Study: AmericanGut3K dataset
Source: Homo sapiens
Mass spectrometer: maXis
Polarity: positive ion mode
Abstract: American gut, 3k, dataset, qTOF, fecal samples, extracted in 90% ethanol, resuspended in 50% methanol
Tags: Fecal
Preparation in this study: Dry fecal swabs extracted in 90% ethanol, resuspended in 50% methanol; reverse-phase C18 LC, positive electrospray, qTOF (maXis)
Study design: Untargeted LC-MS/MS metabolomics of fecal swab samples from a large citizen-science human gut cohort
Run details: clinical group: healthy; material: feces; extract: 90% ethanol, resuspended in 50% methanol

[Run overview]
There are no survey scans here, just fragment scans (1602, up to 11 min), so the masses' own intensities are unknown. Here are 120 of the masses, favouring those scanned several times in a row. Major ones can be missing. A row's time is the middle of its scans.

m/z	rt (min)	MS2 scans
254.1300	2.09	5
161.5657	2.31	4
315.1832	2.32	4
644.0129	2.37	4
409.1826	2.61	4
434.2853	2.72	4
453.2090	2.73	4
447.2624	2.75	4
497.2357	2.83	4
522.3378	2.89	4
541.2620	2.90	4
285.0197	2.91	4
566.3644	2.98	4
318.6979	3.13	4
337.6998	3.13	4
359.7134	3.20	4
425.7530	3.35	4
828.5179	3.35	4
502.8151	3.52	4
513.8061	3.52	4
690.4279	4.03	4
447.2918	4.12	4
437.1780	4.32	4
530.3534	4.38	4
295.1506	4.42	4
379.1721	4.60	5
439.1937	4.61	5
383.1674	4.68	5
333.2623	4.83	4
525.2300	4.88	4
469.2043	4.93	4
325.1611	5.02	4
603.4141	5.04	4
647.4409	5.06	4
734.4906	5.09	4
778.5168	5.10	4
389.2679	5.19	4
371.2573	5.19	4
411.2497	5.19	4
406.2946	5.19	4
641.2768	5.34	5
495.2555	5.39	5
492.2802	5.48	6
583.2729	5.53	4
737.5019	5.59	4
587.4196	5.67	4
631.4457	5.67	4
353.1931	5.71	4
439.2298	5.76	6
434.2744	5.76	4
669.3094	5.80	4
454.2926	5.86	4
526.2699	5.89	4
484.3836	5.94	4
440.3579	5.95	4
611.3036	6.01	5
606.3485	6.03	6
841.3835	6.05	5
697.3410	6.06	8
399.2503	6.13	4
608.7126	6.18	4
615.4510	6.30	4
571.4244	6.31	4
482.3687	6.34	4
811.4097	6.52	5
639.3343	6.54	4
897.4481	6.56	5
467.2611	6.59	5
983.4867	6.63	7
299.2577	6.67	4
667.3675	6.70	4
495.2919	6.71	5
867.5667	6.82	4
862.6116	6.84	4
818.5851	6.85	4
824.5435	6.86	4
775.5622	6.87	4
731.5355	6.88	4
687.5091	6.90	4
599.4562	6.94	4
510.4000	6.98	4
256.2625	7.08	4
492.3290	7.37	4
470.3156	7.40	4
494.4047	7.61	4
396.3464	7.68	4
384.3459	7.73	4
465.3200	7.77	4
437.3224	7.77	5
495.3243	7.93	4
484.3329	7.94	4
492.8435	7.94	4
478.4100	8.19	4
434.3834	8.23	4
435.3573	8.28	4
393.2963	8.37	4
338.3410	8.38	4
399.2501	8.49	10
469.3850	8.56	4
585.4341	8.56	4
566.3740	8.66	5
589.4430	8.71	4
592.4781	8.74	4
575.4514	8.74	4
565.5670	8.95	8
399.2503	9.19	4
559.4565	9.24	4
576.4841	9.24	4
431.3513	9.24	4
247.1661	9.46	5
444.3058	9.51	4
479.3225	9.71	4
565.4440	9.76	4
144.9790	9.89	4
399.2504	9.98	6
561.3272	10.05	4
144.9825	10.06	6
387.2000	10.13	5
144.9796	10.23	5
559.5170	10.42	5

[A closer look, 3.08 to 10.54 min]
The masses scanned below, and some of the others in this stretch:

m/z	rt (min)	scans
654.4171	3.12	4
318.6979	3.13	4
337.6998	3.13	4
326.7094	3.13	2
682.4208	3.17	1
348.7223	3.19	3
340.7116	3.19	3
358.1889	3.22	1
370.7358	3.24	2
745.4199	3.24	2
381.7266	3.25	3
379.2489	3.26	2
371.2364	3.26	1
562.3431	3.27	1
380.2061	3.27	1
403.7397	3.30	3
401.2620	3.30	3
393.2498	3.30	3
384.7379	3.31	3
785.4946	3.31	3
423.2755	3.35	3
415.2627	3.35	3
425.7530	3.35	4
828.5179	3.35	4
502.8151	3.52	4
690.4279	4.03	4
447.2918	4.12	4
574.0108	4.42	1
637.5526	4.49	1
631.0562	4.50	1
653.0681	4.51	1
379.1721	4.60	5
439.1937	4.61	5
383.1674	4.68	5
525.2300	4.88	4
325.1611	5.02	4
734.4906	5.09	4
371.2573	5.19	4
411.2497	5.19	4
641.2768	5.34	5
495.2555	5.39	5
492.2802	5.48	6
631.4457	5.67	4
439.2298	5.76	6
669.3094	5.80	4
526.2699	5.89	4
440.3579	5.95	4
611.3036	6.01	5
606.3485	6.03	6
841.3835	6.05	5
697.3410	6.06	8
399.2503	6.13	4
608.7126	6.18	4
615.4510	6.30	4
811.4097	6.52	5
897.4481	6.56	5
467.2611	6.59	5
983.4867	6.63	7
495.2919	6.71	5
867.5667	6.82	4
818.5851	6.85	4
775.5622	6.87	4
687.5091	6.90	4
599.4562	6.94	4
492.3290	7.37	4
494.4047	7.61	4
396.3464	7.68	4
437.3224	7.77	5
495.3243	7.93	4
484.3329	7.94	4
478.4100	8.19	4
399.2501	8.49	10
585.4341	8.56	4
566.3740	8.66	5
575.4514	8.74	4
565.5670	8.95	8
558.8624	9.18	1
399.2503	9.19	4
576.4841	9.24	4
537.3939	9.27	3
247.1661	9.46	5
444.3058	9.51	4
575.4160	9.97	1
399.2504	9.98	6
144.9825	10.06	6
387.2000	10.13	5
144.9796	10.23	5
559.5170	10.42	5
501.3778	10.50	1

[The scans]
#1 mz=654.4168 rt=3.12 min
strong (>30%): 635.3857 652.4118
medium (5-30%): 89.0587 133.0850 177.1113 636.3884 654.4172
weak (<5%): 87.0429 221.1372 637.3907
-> Likely HO-PEG14-OH, OCCOCCOCCOCCOCCOCCOCCOCCOCCOCCOCCOCCOCCOCCO (C28H58O15, [M+NH4]+). Class: Organooxygen compounds. The selected precursor is its M+2 isotope peak.

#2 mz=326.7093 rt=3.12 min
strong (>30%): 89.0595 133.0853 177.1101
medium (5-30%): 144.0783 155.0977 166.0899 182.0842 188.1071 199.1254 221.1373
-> Fragments with one fitting formula: 89.0595 C4H9O2+. No formula scored well. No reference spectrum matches.

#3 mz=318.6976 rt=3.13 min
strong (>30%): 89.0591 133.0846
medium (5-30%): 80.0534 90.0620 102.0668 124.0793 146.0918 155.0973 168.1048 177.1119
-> Fragments with one fitting formula: 89.0591 C4H9O2+. No formula scored well. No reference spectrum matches.

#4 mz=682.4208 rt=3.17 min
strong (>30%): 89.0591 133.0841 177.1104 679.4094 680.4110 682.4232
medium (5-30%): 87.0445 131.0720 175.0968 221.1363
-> Best ion formula, uncertain: C29H64NO16+. A better scan would help confirm this.

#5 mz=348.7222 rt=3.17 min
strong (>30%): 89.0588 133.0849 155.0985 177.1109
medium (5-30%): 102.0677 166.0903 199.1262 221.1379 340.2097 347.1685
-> Fragments with one fitting formula: 89.0588 C4H9O2+. No formula scored well. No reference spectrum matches.

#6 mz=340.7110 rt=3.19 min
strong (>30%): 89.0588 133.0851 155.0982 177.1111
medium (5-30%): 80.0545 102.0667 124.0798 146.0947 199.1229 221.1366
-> Fragments with one fitting formula: 89.0588 C4H9O2+. No formula scored well. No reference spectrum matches.

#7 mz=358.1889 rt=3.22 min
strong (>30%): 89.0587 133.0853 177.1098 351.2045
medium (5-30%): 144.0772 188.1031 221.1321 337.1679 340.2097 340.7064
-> Fragments with one fitting formula: 89.0587 C4H9O2+. No formula scored well. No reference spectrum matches.

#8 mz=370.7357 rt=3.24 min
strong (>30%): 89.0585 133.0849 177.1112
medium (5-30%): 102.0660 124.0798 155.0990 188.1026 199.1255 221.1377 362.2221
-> Fragments with one fitting formula: 89.0585 C4H9O2+. No formula scored well. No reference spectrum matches.

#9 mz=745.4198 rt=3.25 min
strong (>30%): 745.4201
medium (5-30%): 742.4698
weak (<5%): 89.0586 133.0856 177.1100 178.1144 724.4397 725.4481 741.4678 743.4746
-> Best ion formula, uncertain: C32H66NaO17+. A better scan would help confirm this.

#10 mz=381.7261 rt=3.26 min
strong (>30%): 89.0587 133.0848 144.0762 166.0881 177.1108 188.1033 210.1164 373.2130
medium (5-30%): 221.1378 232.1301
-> Fragments with one fitting formula: 144.0762 C5H10N3O2+, 89.0587 C4H9O2+. No formula scored well. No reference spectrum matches.

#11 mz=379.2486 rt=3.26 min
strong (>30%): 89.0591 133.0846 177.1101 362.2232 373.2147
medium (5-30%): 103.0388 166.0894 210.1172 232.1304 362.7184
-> Best ion formula, uncertain: C22H35O5+. A better scan would help confirm this.

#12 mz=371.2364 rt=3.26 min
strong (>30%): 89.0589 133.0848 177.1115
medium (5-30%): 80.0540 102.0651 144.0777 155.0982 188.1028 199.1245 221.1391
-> Fragments with one fitting formula: 102.0651 C3H8N3O+, 89.0589 C4H9O2+. No formula scored well. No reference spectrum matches.

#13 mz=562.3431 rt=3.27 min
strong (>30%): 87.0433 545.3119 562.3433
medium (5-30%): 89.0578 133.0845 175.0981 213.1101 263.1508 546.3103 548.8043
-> Best ion formula, uncertain: C24H52NO13+. A better scan would help confirm this.
Annotated peaks:
87.0433 C4H7O2+
546.3103 C23H48NO13+ (loss of CH4)
562.3433 precursor

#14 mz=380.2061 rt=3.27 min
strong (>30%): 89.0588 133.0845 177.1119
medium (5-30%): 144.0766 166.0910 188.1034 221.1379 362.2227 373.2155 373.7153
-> Likely magnesium adduct ion: MgC17H30N3O5+.

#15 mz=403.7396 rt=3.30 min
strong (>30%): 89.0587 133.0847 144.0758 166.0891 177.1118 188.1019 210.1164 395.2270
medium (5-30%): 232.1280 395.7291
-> Fragments with one fitting formula: 144.0758 C5H10N3O2+, 89.0587 C4H9O2+. No formula scored well. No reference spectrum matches.

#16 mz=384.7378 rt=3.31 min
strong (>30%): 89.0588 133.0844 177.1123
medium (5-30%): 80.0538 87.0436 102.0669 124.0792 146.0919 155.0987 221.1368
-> Fragments with one fitting formula: 89.0588 C4H9O2+, 87.0436 C4H7O2+. No formula scored well. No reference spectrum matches.

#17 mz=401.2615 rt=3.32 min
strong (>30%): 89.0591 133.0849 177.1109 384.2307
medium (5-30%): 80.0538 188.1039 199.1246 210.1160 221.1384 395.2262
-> Best ion formula, uncertain: C20H37N2O6+. A better scan would help confirm this.
Annotated peaks:
89.0591 C4H9O2+
133.0849 C6H13O3+
177.1109 C8H17O4+
210.1160 C14H14N2+•
221.1384 C10H21O5+

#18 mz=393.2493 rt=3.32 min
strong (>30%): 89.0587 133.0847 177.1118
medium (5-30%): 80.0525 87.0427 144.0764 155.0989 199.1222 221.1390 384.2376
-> Fragments with one fitting formula: 89.0587 C4H9O2+. Candidate ion formulas, none certain: C20H33N4O4+ 0.10. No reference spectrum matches.

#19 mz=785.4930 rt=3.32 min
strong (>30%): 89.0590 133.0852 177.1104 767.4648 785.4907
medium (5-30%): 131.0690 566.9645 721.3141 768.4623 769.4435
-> Tentatively HO-PEG17-OH, OCCOCCOCCOCCOCCOCCOCCOCCOCCOCCOCCOCCOCCOCCOCCOCCOCCO (C34H70O18, [M+NH4]+). The selected precursor is its M+1 isotope peak.

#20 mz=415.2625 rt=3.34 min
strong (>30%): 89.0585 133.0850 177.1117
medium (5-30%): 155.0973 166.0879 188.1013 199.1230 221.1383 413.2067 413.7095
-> Fragments with one fitting formula: 89.0585 C4H9O2+. No formula scored well. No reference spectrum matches.

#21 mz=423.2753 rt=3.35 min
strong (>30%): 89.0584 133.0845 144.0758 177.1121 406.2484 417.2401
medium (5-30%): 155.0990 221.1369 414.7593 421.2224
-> Neutral losses: NH3 to 406.2484. Fragments with one fitting formula: 144.0758 C5H10N3O2+. No formula scored well. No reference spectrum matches.

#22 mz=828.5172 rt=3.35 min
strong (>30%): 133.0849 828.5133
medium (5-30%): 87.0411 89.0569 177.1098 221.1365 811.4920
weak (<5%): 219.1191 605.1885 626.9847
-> Tentatively OCCOCCOCCOCCOCCOCCOCCOCCOCCOCCOCCOCCOCCOCCOCCOCCOCCOCCO (C36H74O19, [M+NH4]+). A better scan would help confirm this.
Structure candidates for C36H74O19 [M+NH4]+, most likely first:
OCCOCCOCCOCCOCCOCCOCCOCCOCCOCCOCCOCCOCCOCCOCCOCCOCCOCCO, p=0.65
something else, p=0.35
Annotated peaks:
133.0849 C6H13O3+
221.1365 C10H21O5+
811.4920 C36H75O19+ (loss of NH3)
828.5133 precursor

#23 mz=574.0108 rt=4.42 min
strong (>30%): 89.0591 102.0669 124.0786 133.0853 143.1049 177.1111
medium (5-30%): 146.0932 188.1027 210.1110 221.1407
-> Fragments with one fitting formula: 89.0591 C4H9O2+. No formula scored well. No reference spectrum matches.

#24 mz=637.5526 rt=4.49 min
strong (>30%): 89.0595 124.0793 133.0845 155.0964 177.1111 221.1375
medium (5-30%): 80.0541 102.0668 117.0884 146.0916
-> Fragments with one fitting formula: 146.0916 C5H12N3O2+, 89.0595 C4H9O2+. No formula scored well. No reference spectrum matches.

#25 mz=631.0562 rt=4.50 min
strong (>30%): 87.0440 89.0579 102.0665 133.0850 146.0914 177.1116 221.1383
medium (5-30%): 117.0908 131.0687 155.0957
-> Fragments with one fitting formula: 146.0914 C5H12N3O2+, 87.0440 C4H7O2+. No formula scored well. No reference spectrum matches.

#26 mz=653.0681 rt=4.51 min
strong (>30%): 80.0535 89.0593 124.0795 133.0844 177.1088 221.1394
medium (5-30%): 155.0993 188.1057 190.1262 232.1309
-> Fragments with one fitting formula: 89.0593 C4H9O2+. No formula scored well. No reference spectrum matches.

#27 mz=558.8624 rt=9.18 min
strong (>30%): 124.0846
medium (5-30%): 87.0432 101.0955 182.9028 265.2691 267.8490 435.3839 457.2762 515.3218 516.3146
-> Fragments with one fitting formula: 87.0432 C4H7O2+. No formula scored well. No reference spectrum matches.

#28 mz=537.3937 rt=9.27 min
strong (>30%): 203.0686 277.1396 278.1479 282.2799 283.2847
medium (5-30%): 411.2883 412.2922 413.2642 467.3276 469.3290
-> Neutral losses: C5H8 to 469.3290. No formula scored well. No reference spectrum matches.

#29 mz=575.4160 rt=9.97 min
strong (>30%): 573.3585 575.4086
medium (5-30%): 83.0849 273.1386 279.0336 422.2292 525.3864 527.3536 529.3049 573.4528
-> Fragments with one fitting formula: 83.0849 C6H11+. No formula scored well. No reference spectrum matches.

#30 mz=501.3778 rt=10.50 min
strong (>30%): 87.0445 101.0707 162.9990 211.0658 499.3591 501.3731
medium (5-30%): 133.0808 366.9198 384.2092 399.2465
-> Fragments with one fitting formula: 101.0707 C4H9N2O+, 87.0445 C4H7O2+. No formula scored well. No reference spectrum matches.

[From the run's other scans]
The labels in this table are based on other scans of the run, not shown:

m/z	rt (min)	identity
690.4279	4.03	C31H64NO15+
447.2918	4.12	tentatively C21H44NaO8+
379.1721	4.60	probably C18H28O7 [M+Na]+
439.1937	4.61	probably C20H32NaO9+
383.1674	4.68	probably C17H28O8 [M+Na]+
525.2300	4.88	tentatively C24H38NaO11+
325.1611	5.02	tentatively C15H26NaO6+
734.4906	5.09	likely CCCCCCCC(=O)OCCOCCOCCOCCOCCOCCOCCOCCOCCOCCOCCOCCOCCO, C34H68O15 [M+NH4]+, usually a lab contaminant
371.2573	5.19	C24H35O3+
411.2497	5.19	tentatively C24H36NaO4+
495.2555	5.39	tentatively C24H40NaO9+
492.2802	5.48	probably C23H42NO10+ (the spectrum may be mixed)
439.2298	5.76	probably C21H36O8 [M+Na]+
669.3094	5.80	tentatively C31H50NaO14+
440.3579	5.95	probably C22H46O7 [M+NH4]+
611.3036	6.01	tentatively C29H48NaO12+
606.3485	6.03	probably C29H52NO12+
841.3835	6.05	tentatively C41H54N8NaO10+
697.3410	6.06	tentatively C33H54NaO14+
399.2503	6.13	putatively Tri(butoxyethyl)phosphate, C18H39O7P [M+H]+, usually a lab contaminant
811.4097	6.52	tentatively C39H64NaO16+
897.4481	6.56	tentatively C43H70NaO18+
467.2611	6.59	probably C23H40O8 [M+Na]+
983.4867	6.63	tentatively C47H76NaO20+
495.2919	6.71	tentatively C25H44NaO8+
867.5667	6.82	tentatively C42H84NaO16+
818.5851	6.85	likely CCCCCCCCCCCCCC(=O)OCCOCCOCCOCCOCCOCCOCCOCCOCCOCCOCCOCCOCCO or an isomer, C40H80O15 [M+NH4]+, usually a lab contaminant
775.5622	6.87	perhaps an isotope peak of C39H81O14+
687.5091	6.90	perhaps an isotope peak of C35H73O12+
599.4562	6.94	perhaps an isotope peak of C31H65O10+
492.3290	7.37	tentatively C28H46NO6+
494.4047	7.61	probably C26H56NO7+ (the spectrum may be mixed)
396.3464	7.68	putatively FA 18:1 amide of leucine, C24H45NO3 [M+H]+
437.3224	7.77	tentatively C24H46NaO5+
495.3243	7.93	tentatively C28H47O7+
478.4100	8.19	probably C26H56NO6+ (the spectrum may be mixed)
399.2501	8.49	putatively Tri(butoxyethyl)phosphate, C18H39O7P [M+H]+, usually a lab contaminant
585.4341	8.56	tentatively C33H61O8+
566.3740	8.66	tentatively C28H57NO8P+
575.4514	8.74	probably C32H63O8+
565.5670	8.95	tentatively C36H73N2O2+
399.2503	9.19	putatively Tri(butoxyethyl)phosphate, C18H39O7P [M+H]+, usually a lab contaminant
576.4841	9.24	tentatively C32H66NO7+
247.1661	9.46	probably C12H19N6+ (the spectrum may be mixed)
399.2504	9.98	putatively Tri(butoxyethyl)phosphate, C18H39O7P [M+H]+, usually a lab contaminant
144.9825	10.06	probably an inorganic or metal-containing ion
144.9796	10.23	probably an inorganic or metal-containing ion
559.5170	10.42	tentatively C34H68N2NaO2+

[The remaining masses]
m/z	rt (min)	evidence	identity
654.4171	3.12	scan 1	perhaps an isotope peak of C28H62NO15+
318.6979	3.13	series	probably a PEG-type polymer or detergent, in a series with steps of C2H4O
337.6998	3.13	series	probably a PEG-type polymer or detergent, in a series with steps of C2H4O
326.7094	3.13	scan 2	unlabelled
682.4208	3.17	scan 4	tentatively C29H64NO16+
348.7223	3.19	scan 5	unlabelled
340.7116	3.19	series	probably a PEG-type polymer or detergent, in a series with steps of C2H4O
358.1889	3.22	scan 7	unlabelled
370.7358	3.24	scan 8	unlabelled
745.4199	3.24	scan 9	tentatively C32H66NaO17+
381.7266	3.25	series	probably a PEG-type polymer or detergent, in a series with steps of C2H4O
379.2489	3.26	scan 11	tentatively C22H35O5+, in a PEG-type series, so probably a contaminant
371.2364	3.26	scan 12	unlabelled
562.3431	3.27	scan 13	tentatively C24H52NO13+
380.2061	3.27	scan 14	probably a magnesium adduct ion
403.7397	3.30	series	probably a PEG-type polymer or detergent, in a series with steps of C2H4O
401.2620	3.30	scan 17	tentatively C20H37N2O6+
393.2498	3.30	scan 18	unlabelled
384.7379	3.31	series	probably a PEG-type polymer or detergent, in a series with steps of C2H4O
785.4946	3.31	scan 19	perhaps an isotope peak of C34H74NO18+
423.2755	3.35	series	probably a PEG-type polymer or detergent, in a series with steps of C2H4O
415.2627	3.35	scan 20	unlabelled
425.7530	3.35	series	probably a PEG-type polymer or detergent, in a series with steps of C2H4O
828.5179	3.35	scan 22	tentatively OCCOCCOCCOCCOCCOCCOCCOCCOCCOCCOCCOCCOCCOCCOCCOCCOCCOCCO, C36H74O19 [M+NH4]+, usually a lab contaminant
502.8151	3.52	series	probably a PEG-type polymer or detergent, in a series with steps of C2H4O
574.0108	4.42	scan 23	unlabelled
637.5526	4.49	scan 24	unlabelled
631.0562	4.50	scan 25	unlabelled
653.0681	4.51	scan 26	unlabelled
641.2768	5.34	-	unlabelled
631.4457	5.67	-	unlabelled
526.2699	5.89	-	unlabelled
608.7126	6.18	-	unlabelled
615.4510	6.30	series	probably a PEG-type polymer or detergent, in a series with steps of C2H4O
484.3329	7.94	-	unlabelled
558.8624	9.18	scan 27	unlabelled
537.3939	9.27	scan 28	unlabelled
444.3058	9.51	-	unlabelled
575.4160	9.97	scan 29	unlabelled
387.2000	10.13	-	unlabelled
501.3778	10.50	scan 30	unlabelled